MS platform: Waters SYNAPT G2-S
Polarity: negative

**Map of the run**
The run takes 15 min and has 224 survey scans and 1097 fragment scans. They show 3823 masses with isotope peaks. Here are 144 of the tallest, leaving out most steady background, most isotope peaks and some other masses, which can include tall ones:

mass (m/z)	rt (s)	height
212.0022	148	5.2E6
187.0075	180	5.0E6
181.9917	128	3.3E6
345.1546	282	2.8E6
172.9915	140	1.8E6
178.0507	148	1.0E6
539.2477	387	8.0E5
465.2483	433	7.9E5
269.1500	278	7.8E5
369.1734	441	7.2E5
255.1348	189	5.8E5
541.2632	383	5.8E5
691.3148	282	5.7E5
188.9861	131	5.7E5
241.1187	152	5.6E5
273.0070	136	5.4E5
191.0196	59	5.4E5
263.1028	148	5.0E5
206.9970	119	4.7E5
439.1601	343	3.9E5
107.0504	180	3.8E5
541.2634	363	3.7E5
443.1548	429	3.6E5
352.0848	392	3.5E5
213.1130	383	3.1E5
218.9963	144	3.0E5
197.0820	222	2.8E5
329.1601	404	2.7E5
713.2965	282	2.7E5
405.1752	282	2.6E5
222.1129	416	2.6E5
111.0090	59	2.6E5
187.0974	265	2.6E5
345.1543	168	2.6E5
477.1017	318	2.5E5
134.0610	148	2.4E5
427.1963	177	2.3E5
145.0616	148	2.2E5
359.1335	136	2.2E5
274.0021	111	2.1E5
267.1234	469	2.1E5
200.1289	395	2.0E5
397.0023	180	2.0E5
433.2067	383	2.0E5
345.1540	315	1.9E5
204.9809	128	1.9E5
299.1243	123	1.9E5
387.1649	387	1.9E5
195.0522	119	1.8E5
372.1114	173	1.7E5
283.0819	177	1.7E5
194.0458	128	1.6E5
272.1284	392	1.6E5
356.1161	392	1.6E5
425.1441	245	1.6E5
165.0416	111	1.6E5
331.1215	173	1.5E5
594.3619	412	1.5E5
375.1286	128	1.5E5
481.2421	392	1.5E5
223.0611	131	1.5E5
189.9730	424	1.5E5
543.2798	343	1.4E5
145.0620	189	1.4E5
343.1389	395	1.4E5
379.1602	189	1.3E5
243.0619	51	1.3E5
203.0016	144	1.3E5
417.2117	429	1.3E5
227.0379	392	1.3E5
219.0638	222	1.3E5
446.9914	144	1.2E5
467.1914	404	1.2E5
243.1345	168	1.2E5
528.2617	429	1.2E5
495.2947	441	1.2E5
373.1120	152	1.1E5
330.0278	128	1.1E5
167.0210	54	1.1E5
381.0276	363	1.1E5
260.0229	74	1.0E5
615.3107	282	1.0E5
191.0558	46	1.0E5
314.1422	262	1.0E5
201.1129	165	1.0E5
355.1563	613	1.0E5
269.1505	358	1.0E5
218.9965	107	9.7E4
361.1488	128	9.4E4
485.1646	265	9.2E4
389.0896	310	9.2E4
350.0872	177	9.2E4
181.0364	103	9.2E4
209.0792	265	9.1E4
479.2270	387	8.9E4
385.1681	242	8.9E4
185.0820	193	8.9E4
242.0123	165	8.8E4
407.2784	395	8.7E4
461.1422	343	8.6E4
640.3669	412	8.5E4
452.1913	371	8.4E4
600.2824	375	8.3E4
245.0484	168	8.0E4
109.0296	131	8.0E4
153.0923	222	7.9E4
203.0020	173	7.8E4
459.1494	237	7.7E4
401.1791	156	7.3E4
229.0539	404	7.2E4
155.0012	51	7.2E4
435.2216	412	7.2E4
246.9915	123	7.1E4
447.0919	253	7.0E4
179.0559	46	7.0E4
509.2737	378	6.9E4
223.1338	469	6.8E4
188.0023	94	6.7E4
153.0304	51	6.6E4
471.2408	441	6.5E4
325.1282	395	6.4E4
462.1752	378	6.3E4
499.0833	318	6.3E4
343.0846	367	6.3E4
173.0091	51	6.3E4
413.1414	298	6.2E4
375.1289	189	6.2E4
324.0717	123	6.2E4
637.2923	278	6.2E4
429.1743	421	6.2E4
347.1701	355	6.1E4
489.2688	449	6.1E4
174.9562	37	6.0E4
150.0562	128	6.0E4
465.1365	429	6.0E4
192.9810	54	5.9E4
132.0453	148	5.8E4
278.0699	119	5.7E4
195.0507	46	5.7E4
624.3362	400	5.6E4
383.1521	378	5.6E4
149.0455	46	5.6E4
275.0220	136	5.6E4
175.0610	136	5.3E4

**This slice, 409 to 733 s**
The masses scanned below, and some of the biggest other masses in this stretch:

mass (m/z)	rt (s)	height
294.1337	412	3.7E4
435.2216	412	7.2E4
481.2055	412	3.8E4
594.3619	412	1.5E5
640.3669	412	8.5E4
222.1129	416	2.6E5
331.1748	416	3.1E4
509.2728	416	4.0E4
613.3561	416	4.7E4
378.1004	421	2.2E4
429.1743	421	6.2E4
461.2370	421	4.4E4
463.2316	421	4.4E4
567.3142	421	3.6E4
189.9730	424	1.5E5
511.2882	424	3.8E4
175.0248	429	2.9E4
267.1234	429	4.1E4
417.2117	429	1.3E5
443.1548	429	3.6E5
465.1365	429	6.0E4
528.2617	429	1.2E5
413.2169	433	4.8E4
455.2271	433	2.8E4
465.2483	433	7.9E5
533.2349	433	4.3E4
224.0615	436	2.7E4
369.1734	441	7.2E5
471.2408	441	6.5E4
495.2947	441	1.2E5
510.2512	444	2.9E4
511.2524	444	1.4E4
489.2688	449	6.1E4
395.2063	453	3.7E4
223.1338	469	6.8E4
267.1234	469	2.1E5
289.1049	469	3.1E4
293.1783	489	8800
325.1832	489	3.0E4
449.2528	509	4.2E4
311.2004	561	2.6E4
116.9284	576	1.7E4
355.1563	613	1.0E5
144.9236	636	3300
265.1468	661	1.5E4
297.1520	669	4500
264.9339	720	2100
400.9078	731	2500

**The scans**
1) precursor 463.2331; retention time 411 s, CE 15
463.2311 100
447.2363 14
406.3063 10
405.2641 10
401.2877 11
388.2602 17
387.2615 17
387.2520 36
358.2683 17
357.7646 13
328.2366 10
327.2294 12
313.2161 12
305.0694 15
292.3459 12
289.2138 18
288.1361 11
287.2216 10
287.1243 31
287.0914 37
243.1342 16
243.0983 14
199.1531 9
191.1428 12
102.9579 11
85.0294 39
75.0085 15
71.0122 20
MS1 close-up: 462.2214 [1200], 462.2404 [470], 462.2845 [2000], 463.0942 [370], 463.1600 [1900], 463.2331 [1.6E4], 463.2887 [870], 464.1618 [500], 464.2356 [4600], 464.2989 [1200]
Best ion formula, uncertain: C25H35O8-.

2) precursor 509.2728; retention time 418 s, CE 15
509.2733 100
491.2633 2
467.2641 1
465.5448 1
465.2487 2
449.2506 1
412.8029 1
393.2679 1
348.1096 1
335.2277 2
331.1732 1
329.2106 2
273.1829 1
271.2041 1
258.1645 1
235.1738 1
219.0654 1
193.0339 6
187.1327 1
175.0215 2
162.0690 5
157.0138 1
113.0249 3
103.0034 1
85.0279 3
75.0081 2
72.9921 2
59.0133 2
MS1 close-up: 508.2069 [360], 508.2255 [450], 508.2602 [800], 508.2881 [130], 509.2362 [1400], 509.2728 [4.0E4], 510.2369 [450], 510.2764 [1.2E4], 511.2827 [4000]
Best ion formula, uncertain: C27H41O9-. (p = 0.54).
Assigned peaks: 509.2733 = C27H41O9- (precursor) | 491.2633 = C27H39O8- loss of H2O | 467.2641 = C25H39O8- loss of C2H2O | 465.2487 = C25H37O8- loss of C2H4O | 393.2679 = C23H37O5- | 329.2106 = C21H29O3- | 219.0654 = C12H11O4- | 193.0339 = C6H9O7- | 187.1327 = C10H19O3- | 157.0138 = C6H5O5- | 113.0249 = C5H5O3- | 103.0034 = C3H3O4- | 75.0081 = C2H3O3- | 72.9921 = C2HO3- | 59.0133 = C2H3O2-

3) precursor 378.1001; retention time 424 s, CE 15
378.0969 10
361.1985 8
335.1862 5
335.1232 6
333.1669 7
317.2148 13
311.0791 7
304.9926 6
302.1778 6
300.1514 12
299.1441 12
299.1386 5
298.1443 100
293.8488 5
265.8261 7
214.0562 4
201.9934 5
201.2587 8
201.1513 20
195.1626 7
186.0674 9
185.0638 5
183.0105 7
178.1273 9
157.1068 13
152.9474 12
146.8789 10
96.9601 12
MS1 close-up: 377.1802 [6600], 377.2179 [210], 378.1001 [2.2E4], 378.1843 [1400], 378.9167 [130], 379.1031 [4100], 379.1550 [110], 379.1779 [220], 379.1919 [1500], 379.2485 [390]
C18H20NO6S-; most likely C18H21NO6S as [M-H]-. No structure assigned. A better scan would help confirm this. (p = 0.90).
Assigned peaks: 298.1443 = C18H20NO3- loss of SO3 | 214.0562 = C9H12NO3S- | 185.0638 = C9H13O2S- | 96.9601 = HO4S-

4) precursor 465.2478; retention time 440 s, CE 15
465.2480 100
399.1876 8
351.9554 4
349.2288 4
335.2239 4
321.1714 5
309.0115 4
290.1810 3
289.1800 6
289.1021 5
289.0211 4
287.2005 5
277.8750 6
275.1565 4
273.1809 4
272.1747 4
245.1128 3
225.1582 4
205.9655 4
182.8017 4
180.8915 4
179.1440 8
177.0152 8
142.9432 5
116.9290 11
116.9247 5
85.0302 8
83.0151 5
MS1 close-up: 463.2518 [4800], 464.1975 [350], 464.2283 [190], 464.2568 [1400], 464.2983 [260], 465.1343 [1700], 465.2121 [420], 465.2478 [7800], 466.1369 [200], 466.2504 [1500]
Best ion formula, uncertain: C25H37O8-. A better scan would help confirm this.

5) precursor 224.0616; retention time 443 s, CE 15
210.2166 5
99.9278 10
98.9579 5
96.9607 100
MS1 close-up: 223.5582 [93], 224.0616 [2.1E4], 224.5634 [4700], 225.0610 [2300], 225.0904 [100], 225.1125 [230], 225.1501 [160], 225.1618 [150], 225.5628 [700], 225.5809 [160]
Likely multiply charged ion. Another ion of the same compound would help confirm this. (p = 0.90)

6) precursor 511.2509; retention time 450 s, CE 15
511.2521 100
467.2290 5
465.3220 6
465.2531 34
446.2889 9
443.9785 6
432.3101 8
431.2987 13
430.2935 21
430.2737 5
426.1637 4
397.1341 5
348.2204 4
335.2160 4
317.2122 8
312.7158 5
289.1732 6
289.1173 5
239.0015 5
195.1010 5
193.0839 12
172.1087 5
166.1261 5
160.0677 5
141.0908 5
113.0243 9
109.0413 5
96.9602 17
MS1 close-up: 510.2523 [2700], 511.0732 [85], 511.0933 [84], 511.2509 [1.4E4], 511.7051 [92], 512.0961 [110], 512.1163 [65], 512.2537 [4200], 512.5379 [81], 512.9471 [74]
Composition C24H40NaO10-; not identified further. Another ion of the same compound would help confirm this.

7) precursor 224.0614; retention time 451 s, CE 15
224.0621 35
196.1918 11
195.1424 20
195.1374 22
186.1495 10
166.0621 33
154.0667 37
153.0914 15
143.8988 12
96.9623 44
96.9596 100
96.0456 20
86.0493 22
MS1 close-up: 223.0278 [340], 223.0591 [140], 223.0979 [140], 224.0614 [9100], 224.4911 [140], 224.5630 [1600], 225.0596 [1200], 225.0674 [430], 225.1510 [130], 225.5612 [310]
Best ion formula, uncertain: C7H14NO5S-. A better scan would help confirm this.

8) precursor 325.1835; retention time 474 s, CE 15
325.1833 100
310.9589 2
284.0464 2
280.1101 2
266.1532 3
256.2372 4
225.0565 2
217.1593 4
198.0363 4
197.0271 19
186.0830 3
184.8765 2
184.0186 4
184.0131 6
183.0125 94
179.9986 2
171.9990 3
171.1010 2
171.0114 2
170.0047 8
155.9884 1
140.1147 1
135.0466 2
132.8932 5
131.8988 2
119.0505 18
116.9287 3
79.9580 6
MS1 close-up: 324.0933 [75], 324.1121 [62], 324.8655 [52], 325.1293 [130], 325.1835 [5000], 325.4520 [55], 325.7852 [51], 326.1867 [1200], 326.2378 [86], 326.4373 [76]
C18H29O3S-; most likely C18H30O3S as [M-H]-. No structure assigned. (p = 0.94). Class: Benzene and substituted derivatives.
Assigned peaks: 325.1833 = C18H29O3S- (precursor) | 197.0271 = C9H9O3S- | 183.0125 = C8H7O3S- | 119.0505 = C8H7O-
Chance of each structure for C18H30O3S [M-H]-: 4-dodecan-6-ylbenzenesulfonic acid, CCCCCCC(CCCCC)c1ccc(S(=O)(=O)O)cc1: 0.24 | 4-dodecan-3-ylbenzenesulfonic acid, CCCCCCCCCC(CC)c1ccc(S(=O)(=O)O)cc1: 0.13 | 4-dodecan-5-ylbenzenesulfonic acid, CCCCCCCC(CCCC)c1ccc(S(=O)(=O)O)cc1: 0.11 | Dodecylbenzenesulfonic acid, CCCCCCCCCCCCc1ccc(S(=O)(=O)O)cc1: 0.05 | 4-dodecan-4-ylbenzenesulfonic acid, CCCCCCCCC(CCC)c1ccc(S(=O)(=O)O)cc1: 0.04 | not listed: 0.43

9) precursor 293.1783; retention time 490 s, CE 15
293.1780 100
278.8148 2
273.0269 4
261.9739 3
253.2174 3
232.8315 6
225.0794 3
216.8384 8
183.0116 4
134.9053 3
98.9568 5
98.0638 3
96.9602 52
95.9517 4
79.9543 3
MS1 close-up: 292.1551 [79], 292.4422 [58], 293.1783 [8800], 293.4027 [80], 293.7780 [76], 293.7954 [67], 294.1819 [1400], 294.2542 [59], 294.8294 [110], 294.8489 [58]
C14H29O4S-; most likely C14H30O4S as [M-H]-. No structure assigned. (p = 0.94).
Assigned peaks: 293.1780 = C14H29O4S- (precursor) | 96.9602 = HO4S-
Chance of each structure for C14H30O4S [M-H]-: sodium-tetradecyl-sulfate, CCCCC(CC)CCC(CC(C)C)OS(=O)(=O)O: 0.17 | Myristyl sulfate, CCCCCCCCCCCCCCOS(=O)(=O)O: 0.11 | not listed: 0.72

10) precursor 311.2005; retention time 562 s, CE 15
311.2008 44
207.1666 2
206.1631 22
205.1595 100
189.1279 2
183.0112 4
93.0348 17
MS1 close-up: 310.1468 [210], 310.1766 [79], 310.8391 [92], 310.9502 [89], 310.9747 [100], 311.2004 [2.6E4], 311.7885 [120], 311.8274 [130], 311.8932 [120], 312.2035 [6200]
C21H27O2-; most likely C21H28O2 as [M-H]-. No structure assigned. (p = 0.98).
Assigned peaks: 311.2008 = C21H27O2- (precursor) | 205.1595 = C14H21O- | 93.0348 = C6H5O-
Chance of each structure for C21H28O2 [M-H]-: CC(C)(C)c1cc(Cc2ccccc2O)c(O)c(C(C)(C)C)c1 (in silico): 0.14 | 2,6-ditert-butyl-4-[(2-hydroxyphenyl)methyl]phenol, CC(C)(C)c1cc(Cc2ccccc2O)cc(C(C)(C)C)c1O: 0.09 | not listed: 0.77

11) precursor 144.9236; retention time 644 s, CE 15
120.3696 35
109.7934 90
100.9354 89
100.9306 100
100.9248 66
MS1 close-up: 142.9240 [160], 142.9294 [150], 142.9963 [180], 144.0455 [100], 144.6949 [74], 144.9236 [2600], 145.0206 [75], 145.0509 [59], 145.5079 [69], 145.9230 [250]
Likely inorganic or metal-containing ion. (p = 0.80)

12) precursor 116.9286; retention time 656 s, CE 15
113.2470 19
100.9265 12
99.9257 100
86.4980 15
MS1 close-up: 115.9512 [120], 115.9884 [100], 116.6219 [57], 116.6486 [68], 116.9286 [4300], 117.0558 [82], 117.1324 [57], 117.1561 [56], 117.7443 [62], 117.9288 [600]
Likely inorganic or metal-containing ion. A better scan would help confirm this. (p = 0.78)

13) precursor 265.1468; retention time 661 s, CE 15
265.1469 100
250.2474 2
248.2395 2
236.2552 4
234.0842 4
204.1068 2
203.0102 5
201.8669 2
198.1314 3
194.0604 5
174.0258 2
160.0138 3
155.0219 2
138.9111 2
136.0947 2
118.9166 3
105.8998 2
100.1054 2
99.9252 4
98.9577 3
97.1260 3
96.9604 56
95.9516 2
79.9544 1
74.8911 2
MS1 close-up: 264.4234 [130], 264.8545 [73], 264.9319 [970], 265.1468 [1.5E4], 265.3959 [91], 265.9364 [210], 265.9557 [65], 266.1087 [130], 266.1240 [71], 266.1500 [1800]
C12H25O4S-; most likely C12H26O4S as [M-H]-. No structure assigned. (p = 0.84). Class: Organic sulfuric acids and derivatives.
Assigned peaks: 265.1469 = C12H25O4S- (precursor) | 96.9604 = HO4S-
Chance of each structure for C12H26O4S [M-H]-: Dodecyl sulfate, CCCCCCCCCCCCOS(=O)(=O)O: 0.29 | 2-butyloctyl hydrogen sulfate, CCCCCCC(CCCC)COS(=O)(=O)O: 0.06 | dodecan-5-yl hydrogen sulfate, CCCCCCCC(CCCC)OS(=O)(=O)O: 0.04 | 10-methylundecyl hydrogen sulfate, CC(C)CCCCCCCCCOS(=O)(=O)O: 0.04 | not listed: 0.57

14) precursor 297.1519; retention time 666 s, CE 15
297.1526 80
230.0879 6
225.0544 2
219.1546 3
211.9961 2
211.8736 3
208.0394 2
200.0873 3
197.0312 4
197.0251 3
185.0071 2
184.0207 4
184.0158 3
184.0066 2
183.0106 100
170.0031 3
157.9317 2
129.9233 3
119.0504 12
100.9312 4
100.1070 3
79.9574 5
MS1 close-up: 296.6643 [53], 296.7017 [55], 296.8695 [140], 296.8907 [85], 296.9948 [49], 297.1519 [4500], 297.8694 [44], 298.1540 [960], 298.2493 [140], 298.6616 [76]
Composition C16H25O3S-; not identified further. A better scan would help confirm this.

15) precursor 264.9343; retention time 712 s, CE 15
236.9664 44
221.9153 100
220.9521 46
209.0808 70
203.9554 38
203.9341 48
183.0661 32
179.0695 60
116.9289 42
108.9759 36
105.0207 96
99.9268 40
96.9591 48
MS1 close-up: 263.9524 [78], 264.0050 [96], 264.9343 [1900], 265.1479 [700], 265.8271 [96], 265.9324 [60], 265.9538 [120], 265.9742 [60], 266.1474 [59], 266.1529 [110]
Likely inorganic or metal-containing ion. A better scan would help confirm this. (p = 0.78)

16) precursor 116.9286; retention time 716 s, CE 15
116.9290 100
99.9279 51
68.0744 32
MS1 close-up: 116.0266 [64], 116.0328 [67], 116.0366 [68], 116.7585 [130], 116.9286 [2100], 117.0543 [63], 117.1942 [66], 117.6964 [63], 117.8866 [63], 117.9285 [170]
Likely inorganic or metal-containing ion. A better scan would help confirm this. (p = 0.78)

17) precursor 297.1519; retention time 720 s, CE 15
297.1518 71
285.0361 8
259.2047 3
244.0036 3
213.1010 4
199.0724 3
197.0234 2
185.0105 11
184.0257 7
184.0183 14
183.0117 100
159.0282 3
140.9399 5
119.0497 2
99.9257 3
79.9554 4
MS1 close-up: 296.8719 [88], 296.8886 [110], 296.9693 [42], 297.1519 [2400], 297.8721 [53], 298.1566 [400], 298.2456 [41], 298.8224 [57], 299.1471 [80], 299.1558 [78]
C16H25O3S-; most likely C16H26O3S as [M-H]-. No structure assigned. A better scan would help confirm this. (p = 0.92).
Assigned peaks: 297.1518 = C16H25O3S- (precursor) | 183.0117 = C8H7O3S-
Chance of each structure for C16H26O3S [M-H]-: 4-decan-5-ylbenzenesulfonic acid, CCCCCC(CCCC)c1ccc(S(=O)(=O)O)cc1: 0.12 | 4-decan-3-ylbenzenesulfonic acid, CCCCCCCC(CC)c1ccc(S(=O)(=O)O)cc1: 0.04 | C10-LAS, CCCCCCC(CCC)c1ccc(S(=O)(=O)O)cc1: 0.03 | not listed: 0.81

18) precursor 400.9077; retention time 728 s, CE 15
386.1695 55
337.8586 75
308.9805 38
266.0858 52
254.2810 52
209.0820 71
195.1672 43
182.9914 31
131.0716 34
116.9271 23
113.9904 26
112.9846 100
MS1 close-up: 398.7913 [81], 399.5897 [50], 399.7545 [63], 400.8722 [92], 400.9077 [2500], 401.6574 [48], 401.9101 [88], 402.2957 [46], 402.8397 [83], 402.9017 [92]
Likely salt cluster ion: C6H6O12Na4K-. A better scan would help confirm this. (p = 0.94)

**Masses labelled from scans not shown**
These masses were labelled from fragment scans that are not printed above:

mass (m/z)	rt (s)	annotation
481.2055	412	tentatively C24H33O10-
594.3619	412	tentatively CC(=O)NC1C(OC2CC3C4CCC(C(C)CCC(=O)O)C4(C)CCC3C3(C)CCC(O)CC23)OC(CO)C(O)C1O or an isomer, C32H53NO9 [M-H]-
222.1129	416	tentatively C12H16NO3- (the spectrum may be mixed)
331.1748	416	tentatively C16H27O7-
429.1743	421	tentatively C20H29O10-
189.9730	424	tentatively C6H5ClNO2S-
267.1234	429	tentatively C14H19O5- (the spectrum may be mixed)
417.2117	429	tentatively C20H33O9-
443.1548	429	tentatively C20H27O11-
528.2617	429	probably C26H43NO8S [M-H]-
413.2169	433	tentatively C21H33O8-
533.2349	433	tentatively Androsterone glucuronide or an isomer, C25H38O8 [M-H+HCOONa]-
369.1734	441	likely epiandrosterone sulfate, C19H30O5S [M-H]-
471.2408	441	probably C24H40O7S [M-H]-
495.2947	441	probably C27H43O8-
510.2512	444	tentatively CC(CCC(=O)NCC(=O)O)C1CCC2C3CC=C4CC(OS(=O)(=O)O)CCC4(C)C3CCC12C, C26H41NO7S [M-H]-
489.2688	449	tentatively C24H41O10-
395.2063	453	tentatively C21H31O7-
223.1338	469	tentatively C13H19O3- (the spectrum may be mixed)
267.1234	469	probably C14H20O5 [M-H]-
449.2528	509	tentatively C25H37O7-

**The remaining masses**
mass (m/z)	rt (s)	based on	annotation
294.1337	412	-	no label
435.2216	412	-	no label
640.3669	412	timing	probably [M+HCOO]- of the molecule that gives 594.3619 (C32H53NO9)
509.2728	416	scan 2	tentatively C27H41O9-
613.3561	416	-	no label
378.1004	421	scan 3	probably C18H21NO6S [M-H]-
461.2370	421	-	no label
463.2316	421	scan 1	tentatively C25H35O8-
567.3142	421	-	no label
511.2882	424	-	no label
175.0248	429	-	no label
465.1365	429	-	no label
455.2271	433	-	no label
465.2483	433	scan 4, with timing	probably [M-H]- of the molecule that gives 533.2349 (tentatively Androsterone glucuronide or an isomer)
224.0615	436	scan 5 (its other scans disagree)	probably a multiply charged ion
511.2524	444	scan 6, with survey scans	probably an isotope peak of 510.2512, and not the ion that its scan alone suggests
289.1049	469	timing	probably [M+Na-2H]- of the molecule that gives 267.1234 (C14H20O5)
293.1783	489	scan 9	probably C14H30O4S [M-H]-
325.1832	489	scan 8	probably C18H30O3S [M-H]-
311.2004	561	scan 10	probably C21H28O2 [M-H]-
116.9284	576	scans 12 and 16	probably an inorganic or metal-containing ion
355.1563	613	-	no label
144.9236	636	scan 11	probably an inorganic or metal-containing ion
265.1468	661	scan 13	probably C12H26O4S [M-H]-
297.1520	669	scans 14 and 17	probably C16H26O3S [M-H]-
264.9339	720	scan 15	probably an inorganic or metal-containing ion
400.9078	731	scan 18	probably a salt cluster ion

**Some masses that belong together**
- At 412 s, 2 masses probably come from one molecule, tentatively CC(=O)NC1C(OC2CC3C4CCC(C(C)CCC(=O)O)C4(C)CCC3C3(C)CCC(O)CC23)OC(CO)C(O)C1O or an isomer (C32H53NO9): 594.3619 [M-H]- and 640.3669 [M+HCOO]-.
- At 433 s, 2 masses probably come from one molecule, tentatively Androsterone glucuronide or an isomer (C25H38O8): 533.2349 [M-H+HCOONa]- and 465.2483 [M-H]-.
- At 469 s, 2 masses probably come from one molecule, C14H20O5: 267.1234 [M-H]- and 289.1049 [M+Na-2H]-.